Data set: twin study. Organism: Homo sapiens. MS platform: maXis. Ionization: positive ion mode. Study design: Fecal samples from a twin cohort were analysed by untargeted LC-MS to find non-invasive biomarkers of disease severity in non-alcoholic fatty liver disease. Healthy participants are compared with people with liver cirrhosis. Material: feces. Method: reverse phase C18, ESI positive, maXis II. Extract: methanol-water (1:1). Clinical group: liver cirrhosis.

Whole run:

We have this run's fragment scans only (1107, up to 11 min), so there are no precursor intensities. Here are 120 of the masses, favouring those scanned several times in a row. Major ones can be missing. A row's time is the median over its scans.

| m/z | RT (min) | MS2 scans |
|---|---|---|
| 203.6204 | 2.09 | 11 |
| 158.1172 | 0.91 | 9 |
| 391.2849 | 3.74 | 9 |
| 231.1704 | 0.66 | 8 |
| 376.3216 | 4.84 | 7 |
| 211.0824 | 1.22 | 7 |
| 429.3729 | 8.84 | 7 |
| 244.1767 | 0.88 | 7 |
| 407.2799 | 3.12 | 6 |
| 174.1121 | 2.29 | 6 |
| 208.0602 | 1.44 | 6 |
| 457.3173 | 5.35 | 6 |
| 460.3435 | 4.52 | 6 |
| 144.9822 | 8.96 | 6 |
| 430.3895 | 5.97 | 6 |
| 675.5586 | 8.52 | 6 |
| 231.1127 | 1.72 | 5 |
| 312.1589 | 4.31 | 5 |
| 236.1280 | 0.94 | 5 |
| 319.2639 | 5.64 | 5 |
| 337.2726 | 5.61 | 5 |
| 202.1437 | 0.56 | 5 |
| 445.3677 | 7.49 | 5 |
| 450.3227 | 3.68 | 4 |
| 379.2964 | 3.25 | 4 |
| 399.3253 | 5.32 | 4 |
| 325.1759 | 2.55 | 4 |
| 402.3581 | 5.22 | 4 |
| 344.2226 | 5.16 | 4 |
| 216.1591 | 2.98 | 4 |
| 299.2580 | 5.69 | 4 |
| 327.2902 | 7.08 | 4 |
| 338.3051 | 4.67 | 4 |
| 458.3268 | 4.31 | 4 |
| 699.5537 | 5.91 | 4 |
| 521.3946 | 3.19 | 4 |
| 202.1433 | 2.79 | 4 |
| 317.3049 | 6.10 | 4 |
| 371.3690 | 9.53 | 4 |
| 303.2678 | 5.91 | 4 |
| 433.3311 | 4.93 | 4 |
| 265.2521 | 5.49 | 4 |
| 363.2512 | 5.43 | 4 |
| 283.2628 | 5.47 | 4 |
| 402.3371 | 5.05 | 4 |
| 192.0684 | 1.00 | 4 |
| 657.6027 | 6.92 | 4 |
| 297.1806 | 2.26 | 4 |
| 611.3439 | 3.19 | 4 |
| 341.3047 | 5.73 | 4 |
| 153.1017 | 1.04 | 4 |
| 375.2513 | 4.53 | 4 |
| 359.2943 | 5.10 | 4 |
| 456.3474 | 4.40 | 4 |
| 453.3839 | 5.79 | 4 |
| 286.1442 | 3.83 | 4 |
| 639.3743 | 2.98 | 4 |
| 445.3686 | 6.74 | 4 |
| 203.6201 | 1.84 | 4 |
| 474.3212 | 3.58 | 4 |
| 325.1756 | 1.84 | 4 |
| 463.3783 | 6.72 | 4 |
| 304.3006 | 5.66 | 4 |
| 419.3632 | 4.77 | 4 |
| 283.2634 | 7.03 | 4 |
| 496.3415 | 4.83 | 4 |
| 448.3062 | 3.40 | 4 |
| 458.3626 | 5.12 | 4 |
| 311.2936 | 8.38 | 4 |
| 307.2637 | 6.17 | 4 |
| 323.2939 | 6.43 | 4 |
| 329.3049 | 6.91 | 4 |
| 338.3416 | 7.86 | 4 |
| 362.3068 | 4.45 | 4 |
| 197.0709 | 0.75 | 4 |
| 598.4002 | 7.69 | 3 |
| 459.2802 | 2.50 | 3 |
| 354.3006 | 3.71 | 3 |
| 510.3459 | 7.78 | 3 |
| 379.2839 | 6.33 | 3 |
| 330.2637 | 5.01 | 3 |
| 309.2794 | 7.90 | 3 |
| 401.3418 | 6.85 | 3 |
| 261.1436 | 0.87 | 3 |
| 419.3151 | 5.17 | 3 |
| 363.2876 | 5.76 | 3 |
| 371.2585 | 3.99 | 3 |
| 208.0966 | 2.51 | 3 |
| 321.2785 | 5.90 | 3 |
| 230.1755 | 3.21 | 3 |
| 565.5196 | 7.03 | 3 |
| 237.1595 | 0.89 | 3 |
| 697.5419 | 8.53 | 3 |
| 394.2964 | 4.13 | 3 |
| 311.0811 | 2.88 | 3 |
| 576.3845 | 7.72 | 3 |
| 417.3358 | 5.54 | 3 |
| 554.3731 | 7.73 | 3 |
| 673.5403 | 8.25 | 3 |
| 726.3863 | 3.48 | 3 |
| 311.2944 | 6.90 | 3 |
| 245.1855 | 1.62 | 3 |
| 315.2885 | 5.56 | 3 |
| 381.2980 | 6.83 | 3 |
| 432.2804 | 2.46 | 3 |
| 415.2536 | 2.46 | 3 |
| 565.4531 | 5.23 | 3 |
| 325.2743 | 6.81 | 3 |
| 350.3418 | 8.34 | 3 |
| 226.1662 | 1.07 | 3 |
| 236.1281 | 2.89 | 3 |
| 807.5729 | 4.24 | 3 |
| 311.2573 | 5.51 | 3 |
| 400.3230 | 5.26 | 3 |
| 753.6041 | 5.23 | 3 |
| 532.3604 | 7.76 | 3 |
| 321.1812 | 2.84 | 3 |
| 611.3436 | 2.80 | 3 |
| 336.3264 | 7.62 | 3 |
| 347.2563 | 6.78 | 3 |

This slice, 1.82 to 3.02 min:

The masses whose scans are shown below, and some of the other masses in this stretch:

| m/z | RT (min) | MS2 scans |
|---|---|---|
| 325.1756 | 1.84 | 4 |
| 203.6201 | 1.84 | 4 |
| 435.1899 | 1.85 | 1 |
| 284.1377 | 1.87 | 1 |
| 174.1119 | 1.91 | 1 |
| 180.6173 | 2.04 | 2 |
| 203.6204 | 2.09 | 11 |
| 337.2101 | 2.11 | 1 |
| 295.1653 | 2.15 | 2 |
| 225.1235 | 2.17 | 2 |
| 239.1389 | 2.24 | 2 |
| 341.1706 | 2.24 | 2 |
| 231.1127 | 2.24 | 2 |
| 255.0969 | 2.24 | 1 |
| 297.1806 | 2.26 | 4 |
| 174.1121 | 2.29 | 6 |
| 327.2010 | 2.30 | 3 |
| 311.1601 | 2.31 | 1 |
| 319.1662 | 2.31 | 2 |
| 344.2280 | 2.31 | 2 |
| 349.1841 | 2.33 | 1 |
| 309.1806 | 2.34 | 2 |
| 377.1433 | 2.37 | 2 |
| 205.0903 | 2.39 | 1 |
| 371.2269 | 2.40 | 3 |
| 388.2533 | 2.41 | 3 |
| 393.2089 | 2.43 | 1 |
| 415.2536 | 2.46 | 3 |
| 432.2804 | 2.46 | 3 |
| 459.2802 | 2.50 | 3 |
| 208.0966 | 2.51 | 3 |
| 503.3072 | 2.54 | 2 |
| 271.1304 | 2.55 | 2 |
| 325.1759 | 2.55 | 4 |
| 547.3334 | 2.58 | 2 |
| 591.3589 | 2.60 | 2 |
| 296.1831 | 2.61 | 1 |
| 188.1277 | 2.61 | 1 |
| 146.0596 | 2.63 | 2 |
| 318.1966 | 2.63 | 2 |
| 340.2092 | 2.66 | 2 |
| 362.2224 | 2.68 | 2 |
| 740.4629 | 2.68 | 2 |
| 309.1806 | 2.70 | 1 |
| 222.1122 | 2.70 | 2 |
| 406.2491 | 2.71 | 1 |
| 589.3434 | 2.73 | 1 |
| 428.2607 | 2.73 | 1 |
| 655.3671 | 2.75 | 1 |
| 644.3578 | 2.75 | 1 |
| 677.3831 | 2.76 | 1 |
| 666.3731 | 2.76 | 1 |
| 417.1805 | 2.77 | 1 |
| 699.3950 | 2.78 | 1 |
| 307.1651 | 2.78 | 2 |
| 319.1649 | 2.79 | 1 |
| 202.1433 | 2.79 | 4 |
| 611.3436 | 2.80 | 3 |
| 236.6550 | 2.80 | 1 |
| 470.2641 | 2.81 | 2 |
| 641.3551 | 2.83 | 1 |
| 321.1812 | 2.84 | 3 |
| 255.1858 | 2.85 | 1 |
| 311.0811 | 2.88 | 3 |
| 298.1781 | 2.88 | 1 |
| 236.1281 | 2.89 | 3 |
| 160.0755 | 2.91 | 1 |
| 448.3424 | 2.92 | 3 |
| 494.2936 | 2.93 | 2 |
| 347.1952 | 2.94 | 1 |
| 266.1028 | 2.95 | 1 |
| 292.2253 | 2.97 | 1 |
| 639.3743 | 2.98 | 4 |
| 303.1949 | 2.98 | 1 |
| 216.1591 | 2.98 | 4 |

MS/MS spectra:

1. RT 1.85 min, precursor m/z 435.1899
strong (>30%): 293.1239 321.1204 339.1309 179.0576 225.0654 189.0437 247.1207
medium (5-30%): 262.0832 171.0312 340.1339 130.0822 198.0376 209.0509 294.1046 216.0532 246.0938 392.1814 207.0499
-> Mass differences fit HNCO to 392.1814. No confident formula. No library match.

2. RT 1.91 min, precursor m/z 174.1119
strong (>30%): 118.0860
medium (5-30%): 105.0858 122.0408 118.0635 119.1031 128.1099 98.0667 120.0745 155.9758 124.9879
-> Ion C8H16NO3+, likely [M+H]+ of C8H15NO3; structure open. Estimated probability 0.99.
Peaks: 118.0860 C5H12NO2+ loss of C3H4O

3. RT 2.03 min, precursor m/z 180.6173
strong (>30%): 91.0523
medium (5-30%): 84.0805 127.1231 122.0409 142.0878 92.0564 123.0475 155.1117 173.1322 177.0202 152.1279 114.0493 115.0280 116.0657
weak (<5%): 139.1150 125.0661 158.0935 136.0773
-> No confident formula. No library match.

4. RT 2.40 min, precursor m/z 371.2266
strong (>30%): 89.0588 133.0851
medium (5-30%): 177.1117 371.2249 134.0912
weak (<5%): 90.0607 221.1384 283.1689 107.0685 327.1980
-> [M+H]+ of C16H34O9: Octaethylene glycol, OCCOCCOCCOCCOCCOCCOCCOCCO. Estimated probability 0.91. Class: Organooxygen compounds.
Ranked candidates for C16H34O9 [M+H]+: Octaethylene glycol, OCCOCCOCCOCCOCCOCCOCCOCCO: 0.91 | something else: 0.09
Peaks: 89.0588 C4H9O2+ (piece *CCOCCO) | 133.0851 C6H13O3+ (piece *CCOCCOCCO) | 177.1117 C8H17O4+ (piece *CCOCCOCCOCCO) | 221.1384 C10H21O5+ (piece *CCOCCOCCOCCOCCO) | 371.2249 C16H35O9+ precursor

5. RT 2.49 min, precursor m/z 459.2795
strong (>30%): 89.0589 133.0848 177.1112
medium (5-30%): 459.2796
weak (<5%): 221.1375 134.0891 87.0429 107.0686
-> Tentative: decaethylene glycol (C20H42O11, [M+H]+), OCCOCCOCCOCCOCCOCCOCCOCCOCCOCCO, or a close isomer.
Peaks: 87.0429 C4H7O2+ | 89.0589 C4H9O2+ | 133.0848 C6H13O3+ | 177.1112 C8H17O4+ | 221.1375 C10H21O5+ | 459.2796 C20H43O11+ precursor

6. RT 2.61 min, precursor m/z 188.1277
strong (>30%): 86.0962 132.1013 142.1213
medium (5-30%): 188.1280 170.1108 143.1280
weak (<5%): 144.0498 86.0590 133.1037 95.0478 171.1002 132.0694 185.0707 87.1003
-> Ion C9H18NO3+, likely [M+H]+ of C9H17NO3; structure open. Estimated probability 0.96. Class: Carboxylic acids and derivatives.
Ranked candidates for C9H17NO3 [M+H]+: 4-methyl-2-(propanoylamino)pentanoic acid, CCC(=O)NC(CC(C)C)C(=O)O: 0.21 | something else: 0.79
Peaks: 86.0590 C4H8NO+ loss of C5H10O2 | 86.0962 C5H12N+ loss of C4H6O3 | 132.1013 C6H14NO2+ loss of C3H4O | 142.1213 C8H16NO+ loss of CH2O2 | 188.1280 C9H18NO3+ precursor

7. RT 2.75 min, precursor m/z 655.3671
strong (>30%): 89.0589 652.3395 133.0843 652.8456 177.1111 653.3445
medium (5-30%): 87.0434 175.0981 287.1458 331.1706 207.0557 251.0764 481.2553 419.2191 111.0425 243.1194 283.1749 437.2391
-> Small ions: 89.0589 C4H9O2+, 87.0434 C4H7O2+. No confident formula. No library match.

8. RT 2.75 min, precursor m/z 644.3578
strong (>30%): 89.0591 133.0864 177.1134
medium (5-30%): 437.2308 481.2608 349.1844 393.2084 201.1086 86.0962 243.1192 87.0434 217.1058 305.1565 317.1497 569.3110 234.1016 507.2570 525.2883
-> Small ions: 89.0591 C4H9O2+, 87.0434 C4H7O2+, 86.0962 C5H12N+. No confident formula. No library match.

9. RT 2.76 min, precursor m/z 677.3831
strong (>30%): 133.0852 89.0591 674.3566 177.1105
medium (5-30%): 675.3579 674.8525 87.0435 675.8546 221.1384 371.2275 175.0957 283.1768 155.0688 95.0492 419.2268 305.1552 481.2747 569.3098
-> Small ions: 95.0492 C6H7O+, 89.0591 C4H9O2+, 87.0435 C4H7O2+. No confident formula. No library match.

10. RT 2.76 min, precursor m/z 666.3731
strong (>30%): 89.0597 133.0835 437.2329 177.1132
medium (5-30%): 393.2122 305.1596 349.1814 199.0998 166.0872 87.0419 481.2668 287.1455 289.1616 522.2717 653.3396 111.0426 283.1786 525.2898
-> Small ions: 89.0597 C4H9O2+. No confident formula. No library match.

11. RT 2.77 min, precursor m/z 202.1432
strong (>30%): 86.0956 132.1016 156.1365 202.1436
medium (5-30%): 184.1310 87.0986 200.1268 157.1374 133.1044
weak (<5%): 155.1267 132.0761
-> Ion C10H20NO3+, likely [M+H]+ of C10H19NO3; structure open. This scan alone may not settle the call. Estimated probability 0.92.
Peaks: 86.0956 C5H12N+ loss of C5H8O3 | 132.1016 C6H14NO2+ loss of C4H6O | 202.1436 C10H20NO3+ precursor

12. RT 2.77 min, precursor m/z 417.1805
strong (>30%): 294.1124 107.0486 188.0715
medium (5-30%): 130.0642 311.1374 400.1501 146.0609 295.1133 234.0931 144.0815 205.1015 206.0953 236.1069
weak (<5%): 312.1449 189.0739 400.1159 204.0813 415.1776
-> Ion C25H25N2O4+, likely [M+H]+ of C25H24N2O4; structure open. Estimated probability 0.95.
Peaks: 107.0486 C7H7O+ | 130.0642 C9H8N+ | 206.0953 C15H12N+ | 236.1069 C16H14NO+ loss of C9H11NO3 | 294.1124 C18H16NO3+ loss of C7H9NO | 311.1374 C18H19N2O3+ loss of C7H6O

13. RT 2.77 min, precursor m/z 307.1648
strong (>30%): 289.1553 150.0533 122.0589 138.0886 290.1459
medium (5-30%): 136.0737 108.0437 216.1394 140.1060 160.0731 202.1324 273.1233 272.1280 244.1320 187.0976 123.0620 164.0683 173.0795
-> Tentative composition C16H23N2O4+. This scan alone may not settle the call.

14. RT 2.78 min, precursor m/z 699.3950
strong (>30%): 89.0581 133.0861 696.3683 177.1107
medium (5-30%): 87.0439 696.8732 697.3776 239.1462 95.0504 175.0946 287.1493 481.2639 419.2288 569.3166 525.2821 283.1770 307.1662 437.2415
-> Small ions: 133.0861 C6H13O3+, 87.0439 C4H7O2+. No confident formula. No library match.

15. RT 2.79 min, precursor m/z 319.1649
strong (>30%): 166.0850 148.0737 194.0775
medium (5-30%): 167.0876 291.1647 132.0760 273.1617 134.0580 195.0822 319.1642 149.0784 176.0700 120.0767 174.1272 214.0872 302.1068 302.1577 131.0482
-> Ion C17H23N2O4+, likely [M+H]+ of C17H22N2O4; structure open.

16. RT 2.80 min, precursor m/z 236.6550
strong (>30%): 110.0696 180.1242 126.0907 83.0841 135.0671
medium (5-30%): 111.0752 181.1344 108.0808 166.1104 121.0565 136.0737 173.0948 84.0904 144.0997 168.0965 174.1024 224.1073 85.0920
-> No confident formula. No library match.

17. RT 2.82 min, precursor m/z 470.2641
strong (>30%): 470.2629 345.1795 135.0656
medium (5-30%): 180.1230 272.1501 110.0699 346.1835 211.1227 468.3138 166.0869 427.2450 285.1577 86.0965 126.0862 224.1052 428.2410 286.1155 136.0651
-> Tentative composition C26H36N3O5+. Possibly formed in the source. Estimated probability 0.81.
Peaks: 86.0965 C5H12N+ | 110.0699 C5H8N3+ | 180.1230 C7H18NO4+ | 211.1227 C14H15N2+ | 224.1052 C15H14NO+ | 272.1501 C16H20N2O2+• | 285.1577 C17H21N2O2+ loss of C9H15NO3 | 345.1795 C19H25N2O4+ loss of C7H11NO | 428.2410 C25H34NO5+ loss of CH2N2 | 470.2629 C26H36N3O5+ precursor

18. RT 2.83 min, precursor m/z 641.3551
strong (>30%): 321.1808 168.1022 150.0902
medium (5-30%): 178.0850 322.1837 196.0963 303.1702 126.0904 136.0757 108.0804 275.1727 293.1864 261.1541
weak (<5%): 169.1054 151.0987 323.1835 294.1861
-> Tentative composition C34H49N4O8+. Another ion of the same compound would help confirm this. Estimated probability 0.76.
Peaks: 108.0804 C7H10N+ | 126.0904 C7H12NO+ | 136.0757 C8H10NO+ | 150.0902 C9H12NO+ | 178.0850 C10H12NO2+ | 196.0963 C10H14NO3+ | 261.1541 C10H21N4O4+ | 275.1727 C16H23N2O2+ | 303.1702 C17H23N2O3+ | 321.1808 C17H25N2O4+

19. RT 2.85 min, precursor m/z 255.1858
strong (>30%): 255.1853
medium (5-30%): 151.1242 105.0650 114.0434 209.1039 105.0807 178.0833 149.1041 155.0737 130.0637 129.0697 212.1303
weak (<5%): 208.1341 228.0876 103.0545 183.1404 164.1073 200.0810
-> Tentative composition C17H23N2+. This scan alone may not settle the call.

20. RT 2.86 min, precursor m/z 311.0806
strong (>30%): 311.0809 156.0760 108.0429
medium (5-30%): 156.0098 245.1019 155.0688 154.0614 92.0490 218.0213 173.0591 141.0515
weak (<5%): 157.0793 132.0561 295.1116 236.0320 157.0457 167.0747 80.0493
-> [M+H]+ of C12H14N4O4S, probably Sulfadimethoxine, COc1cc(NS(=O)(=O)c2ccc(N)cc2)nc(OC)n1. Estimated probability 0.76.
Ranked candidates for C12H14N4O4S [M+H]+: Sulfadimethoxine, COc1cc(NS(=O)(=O)c2ccc(N)cc2)nc(OC)n1: 0.76 | sulphamoprine, COc1cc(OC)nc(NS(=O)(=O)c2ccc(N)cc2)n1: 0.09 | Sulfadoxine, COc1ncnc(NS(=O)(=O)c2ccc(N)cc2)c1OC: 0.05 | something else: 0.10
Peaks: 80.0493 C5H6N+ | 92.0490 C6H6N+ (piece *c1ccc(N)cc1) | 155.0688 C8H11O3+ loss of C4H4N4OS | 156.0098 C6H6NO2S+ (piece *S(=O)(=O)c1ccc(N)cc1) | 156.0760 C6H10N3O2+ (piece *Nc1cc(OC)nc(OC)n1) | 218.0213 C6H8N3O4S+ (piece *S(=O)(=O)Nc1cc(OC)nc(OC)n1) | 245.1019 C12H13N4O2+ loss of H2O2S | 311.0809 C12H15N4O4S+ precursor

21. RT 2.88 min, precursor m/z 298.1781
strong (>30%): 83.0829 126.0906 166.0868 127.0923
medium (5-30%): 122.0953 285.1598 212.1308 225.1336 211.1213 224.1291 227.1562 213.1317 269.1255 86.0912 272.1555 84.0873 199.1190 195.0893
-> Tentative composition C19H24NO2+. This scan alone may not settle the call. Much of the strong signal is not assigned to this ion.

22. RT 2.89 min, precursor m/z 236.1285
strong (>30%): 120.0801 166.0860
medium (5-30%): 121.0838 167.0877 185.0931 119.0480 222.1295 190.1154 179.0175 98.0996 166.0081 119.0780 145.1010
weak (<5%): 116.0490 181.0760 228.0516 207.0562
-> Likely Phe-C4:0, CCCC(=O)NC(Cc1ccccc1)C(=O)O or a close isomer (C13H17NO3, [M+H]+). Estimated probability 0.77. Class: Carboxylic acids and derivatives. This scan alone may not settle the call.
Ranked candidates for C13H17NO3 [M+H]+: Phe-C4:0, CCCC(=O)NC(Cc1ccccc1)C(=O)O: 0.48 | 2-(2-methylpropanoylamino)-3-phenylpropanoic acid, CC(C)C(=O)NC(Cc1ccccc1)C(=O)O: 0.16 | something else: 0.36
Peaks: 116.0490 C8H6N+ loss of C5H12O3 | 119.0480 C8H7O+ loss of C5H11NO2 | 120.0801 C8H10N+ loss of C5H8O3 | 145.1010 C11H13+ loss of C2H5NO3 | 166.0860 C9H12NO2+ loss of C4H6O

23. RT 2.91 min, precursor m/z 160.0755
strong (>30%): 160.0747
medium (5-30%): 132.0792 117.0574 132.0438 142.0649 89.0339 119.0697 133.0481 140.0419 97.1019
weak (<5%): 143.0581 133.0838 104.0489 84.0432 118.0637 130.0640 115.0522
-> Ion C10H10NO+, likely [M+H]+ of C10H9NO; structure open. Estimated probability 0.92.
Peaks: 84.0432 C4H6NO+ loss of C6H4 | 104.0489 C7H6N+ loss of C3H4O | 117.0574 C8H7N+• | 130.0640 C9H8N+ loss of CH2O | 132.0438 C8H6NO+ loss of C2H4 | 132.0792 C9H10N+ loss of CO | 142.0649 C10H8N+ loss of H2O | 160.0747 C10H10NO+ precursor

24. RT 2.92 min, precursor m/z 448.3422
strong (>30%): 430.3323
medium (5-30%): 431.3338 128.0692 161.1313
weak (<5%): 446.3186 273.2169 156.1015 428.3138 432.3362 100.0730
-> Composition C27H46NO4+; not identified further. This scan alone may not settle the call.

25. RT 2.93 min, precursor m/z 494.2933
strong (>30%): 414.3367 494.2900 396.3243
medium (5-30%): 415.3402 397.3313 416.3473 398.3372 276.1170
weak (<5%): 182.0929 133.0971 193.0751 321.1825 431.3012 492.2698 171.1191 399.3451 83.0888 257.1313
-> Ion C27H44NO5S+, likely [M+H]+ of C27H43NO5S; structure open. Estimated probability 0.76.
Peaks: 396.3243 C27H42NO+ loss of H2O4S | 397.3313 C27H43NO+• | 414.3367 C27H44NO2+ loss of SO3 | 494.2900 C27H44NO5S+ precursor

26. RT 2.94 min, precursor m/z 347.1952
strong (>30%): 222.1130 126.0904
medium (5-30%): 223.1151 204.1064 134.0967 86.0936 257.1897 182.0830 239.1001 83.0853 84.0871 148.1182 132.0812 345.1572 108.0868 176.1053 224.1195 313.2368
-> Tentative composition C19H27N2O4+. This scan alone may not settle the call.

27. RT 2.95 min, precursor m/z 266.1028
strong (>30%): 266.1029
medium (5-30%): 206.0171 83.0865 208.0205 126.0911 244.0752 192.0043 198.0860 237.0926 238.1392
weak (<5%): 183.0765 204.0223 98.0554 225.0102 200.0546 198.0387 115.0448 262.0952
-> Mass differences fit C5H8 to 198.0387. Small ions: 126.0911 C7H12NO+. No confident formula. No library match.

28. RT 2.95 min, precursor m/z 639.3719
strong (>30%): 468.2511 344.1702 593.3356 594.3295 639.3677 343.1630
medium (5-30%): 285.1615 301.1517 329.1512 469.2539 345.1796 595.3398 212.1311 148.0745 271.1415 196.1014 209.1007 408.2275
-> Ion C35H51N4O7+, likely [M+H]+ of C35H50N4O7; structure open. Estimated probability 0.85.
Peaks: 148.0745 C9H10NO+ | 209.1007 C8H17O6+ | 271.1415 C16H19N2O2+ | 285.1615 C22H21+ | 301.1517 C17H21N2O3+ | 329.1512 C23H21O2+ | 343.1630 C19H23N2O4+ | 344.1702 C16H26NO7+ | 345.1796 C19H25N2O4+ | 408.2275 C24H30N3O3+ | 468.2511 C28H36O6+• | 594.3295 C34H46N2O7+• | 639.3677 C35H51N4O7+ precursor

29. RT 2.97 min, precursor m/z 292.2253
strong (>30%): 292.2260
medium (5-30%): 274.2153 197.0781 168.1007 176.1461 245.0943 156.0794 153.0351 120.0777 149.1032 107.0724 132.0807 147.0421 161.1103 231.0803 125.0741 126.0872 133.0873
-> Composition C18H30NO2+; not identified further. This scan alone may not settle the call.

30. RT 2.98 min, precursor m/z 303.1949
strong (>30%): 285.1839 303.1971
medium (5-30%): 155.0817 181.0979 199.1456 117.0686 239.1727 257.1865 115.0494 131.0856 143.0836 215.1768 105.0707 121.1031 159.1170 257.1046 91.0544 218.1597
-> Composition C19H27O3+; not identified further. Much of the strong signal is not assigned to this ion.

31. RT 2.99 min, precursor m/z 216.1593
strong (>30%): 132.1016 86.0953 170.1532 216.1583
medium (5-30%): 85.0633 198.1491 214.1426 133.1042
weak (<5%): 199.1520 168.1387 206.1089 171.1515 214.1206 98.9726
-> Ion C11H22NO3+, likely [M+H]+ of C11H21NO3; structure open. Estimated probability 0.97.
Ranked candidates for C11H21NO3 [M+H]+: 4-methyl-2-(3-methylbutanoylamino)pentanoic acid, CC(C)CC(=O)NC(CC(C)C)C(=O)O (in silico): 0.05 | 4-methyl-2-(2-methylbutanoylamino)pentanoic acid, CCC(C)C(=O)NC(CC(C)C)C(=O)O: 0.05 | something else: 0.90
Peaks: 86.0953 C5H12N+ loss of C6H10O3 | 132.1016 C6H14NO2+ loss of C5H8O | 170.1532 C10H20NO+ loss of CH2O2 | 216.1583 C11H22NO3+ precursor

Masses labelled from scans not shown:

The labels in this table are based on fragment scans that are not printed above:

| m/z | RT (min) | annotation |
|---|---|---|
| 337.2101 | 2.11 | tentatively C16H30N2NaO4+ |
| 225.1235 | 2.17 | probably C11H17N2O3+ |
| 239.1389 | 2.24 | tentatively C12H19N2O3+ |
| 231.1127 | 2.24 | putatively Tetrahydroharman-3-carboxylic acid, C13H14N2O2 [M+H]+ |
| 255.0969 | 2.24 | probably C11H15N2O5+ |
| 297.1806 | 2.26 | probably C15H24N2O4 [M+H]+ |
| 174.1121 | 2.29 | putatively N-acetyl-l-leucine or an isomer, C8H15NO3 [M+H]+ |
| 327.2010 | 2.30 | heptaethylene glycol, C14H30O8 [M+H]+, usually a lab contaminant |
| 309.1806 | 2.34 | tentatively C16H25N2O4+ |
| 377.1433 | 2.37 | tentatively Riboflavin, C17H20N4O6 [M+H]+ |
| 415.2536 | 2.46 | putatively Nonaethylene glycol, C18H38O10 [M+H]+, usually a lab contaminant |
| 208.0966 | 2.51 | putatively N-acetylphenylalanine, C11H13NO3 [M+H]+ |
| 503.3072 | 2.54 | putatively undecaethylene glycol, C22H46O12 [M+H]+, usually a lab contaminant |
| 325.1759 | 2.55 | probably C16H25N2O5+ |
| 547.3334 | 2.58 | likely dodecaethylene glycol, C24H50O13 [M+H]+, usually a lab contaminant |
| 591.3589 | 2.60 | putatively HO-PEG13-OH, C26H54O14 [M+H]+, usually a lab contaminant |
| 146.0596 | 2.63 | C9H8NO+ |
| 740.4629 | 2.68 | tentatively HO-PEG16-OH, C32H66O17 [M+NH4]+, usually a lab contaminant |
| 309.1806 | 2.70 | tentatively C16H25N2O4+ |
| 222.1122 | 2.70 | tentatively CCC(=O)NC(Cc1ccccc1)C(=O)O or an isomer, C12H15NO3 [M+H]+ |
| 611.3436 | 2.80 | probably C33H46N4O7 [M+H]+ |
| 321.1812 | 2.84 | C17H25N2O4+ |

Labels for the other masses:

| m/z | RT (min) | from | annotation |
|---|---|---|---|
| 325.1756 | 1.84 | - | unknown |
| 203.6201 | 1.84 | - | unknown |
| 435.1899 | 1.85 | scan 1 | unknown |
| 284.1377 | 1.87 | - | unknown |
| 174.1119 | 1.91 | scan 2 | probably C8H15NO3 [M+H]+ |
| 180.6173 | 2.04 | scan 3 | unknown |
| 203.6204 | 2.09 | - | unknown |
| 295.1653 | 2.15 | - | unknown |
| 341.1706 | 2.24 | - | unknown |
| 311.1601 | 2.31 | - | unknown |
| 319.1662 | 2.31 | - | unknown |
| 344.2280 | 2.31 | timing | probably [M+NH4]+ of the molecule that gives 327.2010 (heptaethylene glycol), usually a lab contaminant |
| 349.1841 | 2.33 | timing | probably [M+Na]+ of the molecule that gives 327.2010 (heptaethylene glycol), usually a lab contaminant |
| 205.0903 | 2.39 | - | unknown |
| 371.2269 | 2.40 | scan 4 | Octaethylene glycol, C16H34O9 [M+H]+, usually a lab contaminant |
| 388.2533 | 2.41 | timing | probably [M+NH4]+ of the molecule that gives 371.2269 (Octaethylene glycol), usually a lab contaminant |
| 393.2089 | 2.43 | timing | probably [M+Na]+ of the molecule that gives 371.2269 (Octaethylene glycol), usually a lab contaminant |
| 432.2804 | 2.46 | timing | probably [M+NH4]+ of the molecule that gives 415.2536 (putatively Nonaethylene glycol), usually a lab contaminant |
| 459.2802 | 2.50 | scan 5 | tentatively decaethylene glycol or an isomer, C20H42O11 [M+H]+, usually a lab contaminant |
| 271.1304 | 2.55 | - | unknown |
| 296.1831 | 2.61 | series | likely an ethoxylated polymer, in a series 44.026 Da apart in neutral mass |
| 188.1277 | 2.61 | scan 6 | probably C9H17NO3 [M+H]+ |
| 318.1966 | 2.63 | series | likely an ethoxylated polymer, in a series 44.026 Da apart in neutral mass |
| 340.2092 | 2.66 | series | likely an ethoxylated polymer, in a series 44.026 Da apart in neutral mass |
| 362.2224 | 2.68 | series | likely an ethoxylated polymer, in a series 44.026 Da apart in neutral mass |
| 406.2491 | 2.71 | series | likely an ethoxylated polymer, in a series 44.026 Da apart in neutral mass |
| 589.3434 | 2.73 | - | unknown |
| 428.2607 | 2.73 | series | likely an ethoxylated polymer, in a series 44.026 Da apart in neutral mass |
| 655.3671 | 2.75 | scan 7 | unknown |
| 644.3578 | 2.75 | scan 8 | unknown |
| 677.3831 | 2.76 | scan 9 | unknown |
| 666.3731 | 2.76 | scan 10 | unknown |
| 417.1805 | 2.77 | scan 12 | probably C25H24N2O4 [M+H]+ |
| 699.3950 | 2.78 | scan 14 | unknown |
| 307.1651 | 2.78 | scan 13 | tentatively C16H23N2O4+ |
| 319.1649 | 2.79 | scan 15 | probably C17H22N2O4 [M+H]+ |
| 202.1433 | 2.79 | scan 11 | probably C10H19NO3 [M+H]+ |
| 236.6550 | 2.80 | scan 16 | unknown |
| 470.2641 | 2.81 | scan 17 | tentatively C26H36N3O5+ |
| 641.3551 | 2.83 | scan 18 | tentatively C34H49N4O8+ |
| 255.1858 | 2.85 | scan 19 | tentatively C17H23N2+ |
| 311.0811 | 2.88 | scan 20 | likely Sulfadimethoxine, C12H14N4O4S [M+H]+, often an added standard |
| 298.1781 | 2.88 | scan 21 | tentatively C19H24NO2+ (the spectrum may be mixed) |
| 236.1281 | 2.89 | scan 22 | likely Phe-C4:0 or an isomer, C13H17NO3 [M+H]+ |
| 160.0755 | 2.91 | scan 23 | probably C10H9NO [M+H]+ |
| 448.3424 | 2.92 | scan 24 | probably C27H46NO4+ |
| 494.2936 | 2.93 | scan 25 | probably C27H43NO5S [M+H]+ |
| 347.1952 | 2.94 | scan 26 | tentatively C19H27N2O4+ |
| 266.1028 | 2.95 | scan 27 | unknown |
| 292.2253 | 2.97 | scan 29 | probably C18H30NO2+ |
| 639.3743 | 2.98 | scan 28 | probably C35H50N4O7 [M+H]+ |
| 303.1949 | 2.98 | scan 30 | probably C19H27O3+ (the spectrum may be mixed) |
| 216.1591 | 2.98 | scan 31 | probably C11H21NO3 [M+H]+ |

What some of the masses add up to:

- At 2.30 min, 3 masses probably come from one molecule, heptaethylene glycol (C14H30O8), usually a lab contaminant: 327.2010 [M+H]+, 349.1841 [M+Na]+ and 344.2280 [M+NH4]+.
- At 2.40 min, 3 masses probably come from one molecule, Octaethylene glycol (C16H34O9), usually a lab contaminant: 371.2269 [M+H]+, 393.2089 [M+Na]+ and 388.2533 [M+NH4]+.
- At 2.46 min, 2 masses probably come from one molecule, putatively Nonaethylene glycol (C18H38O10), usually a lab contaminant: 415.2536 [M+H]+ and 432.2804 [M+NH4]+.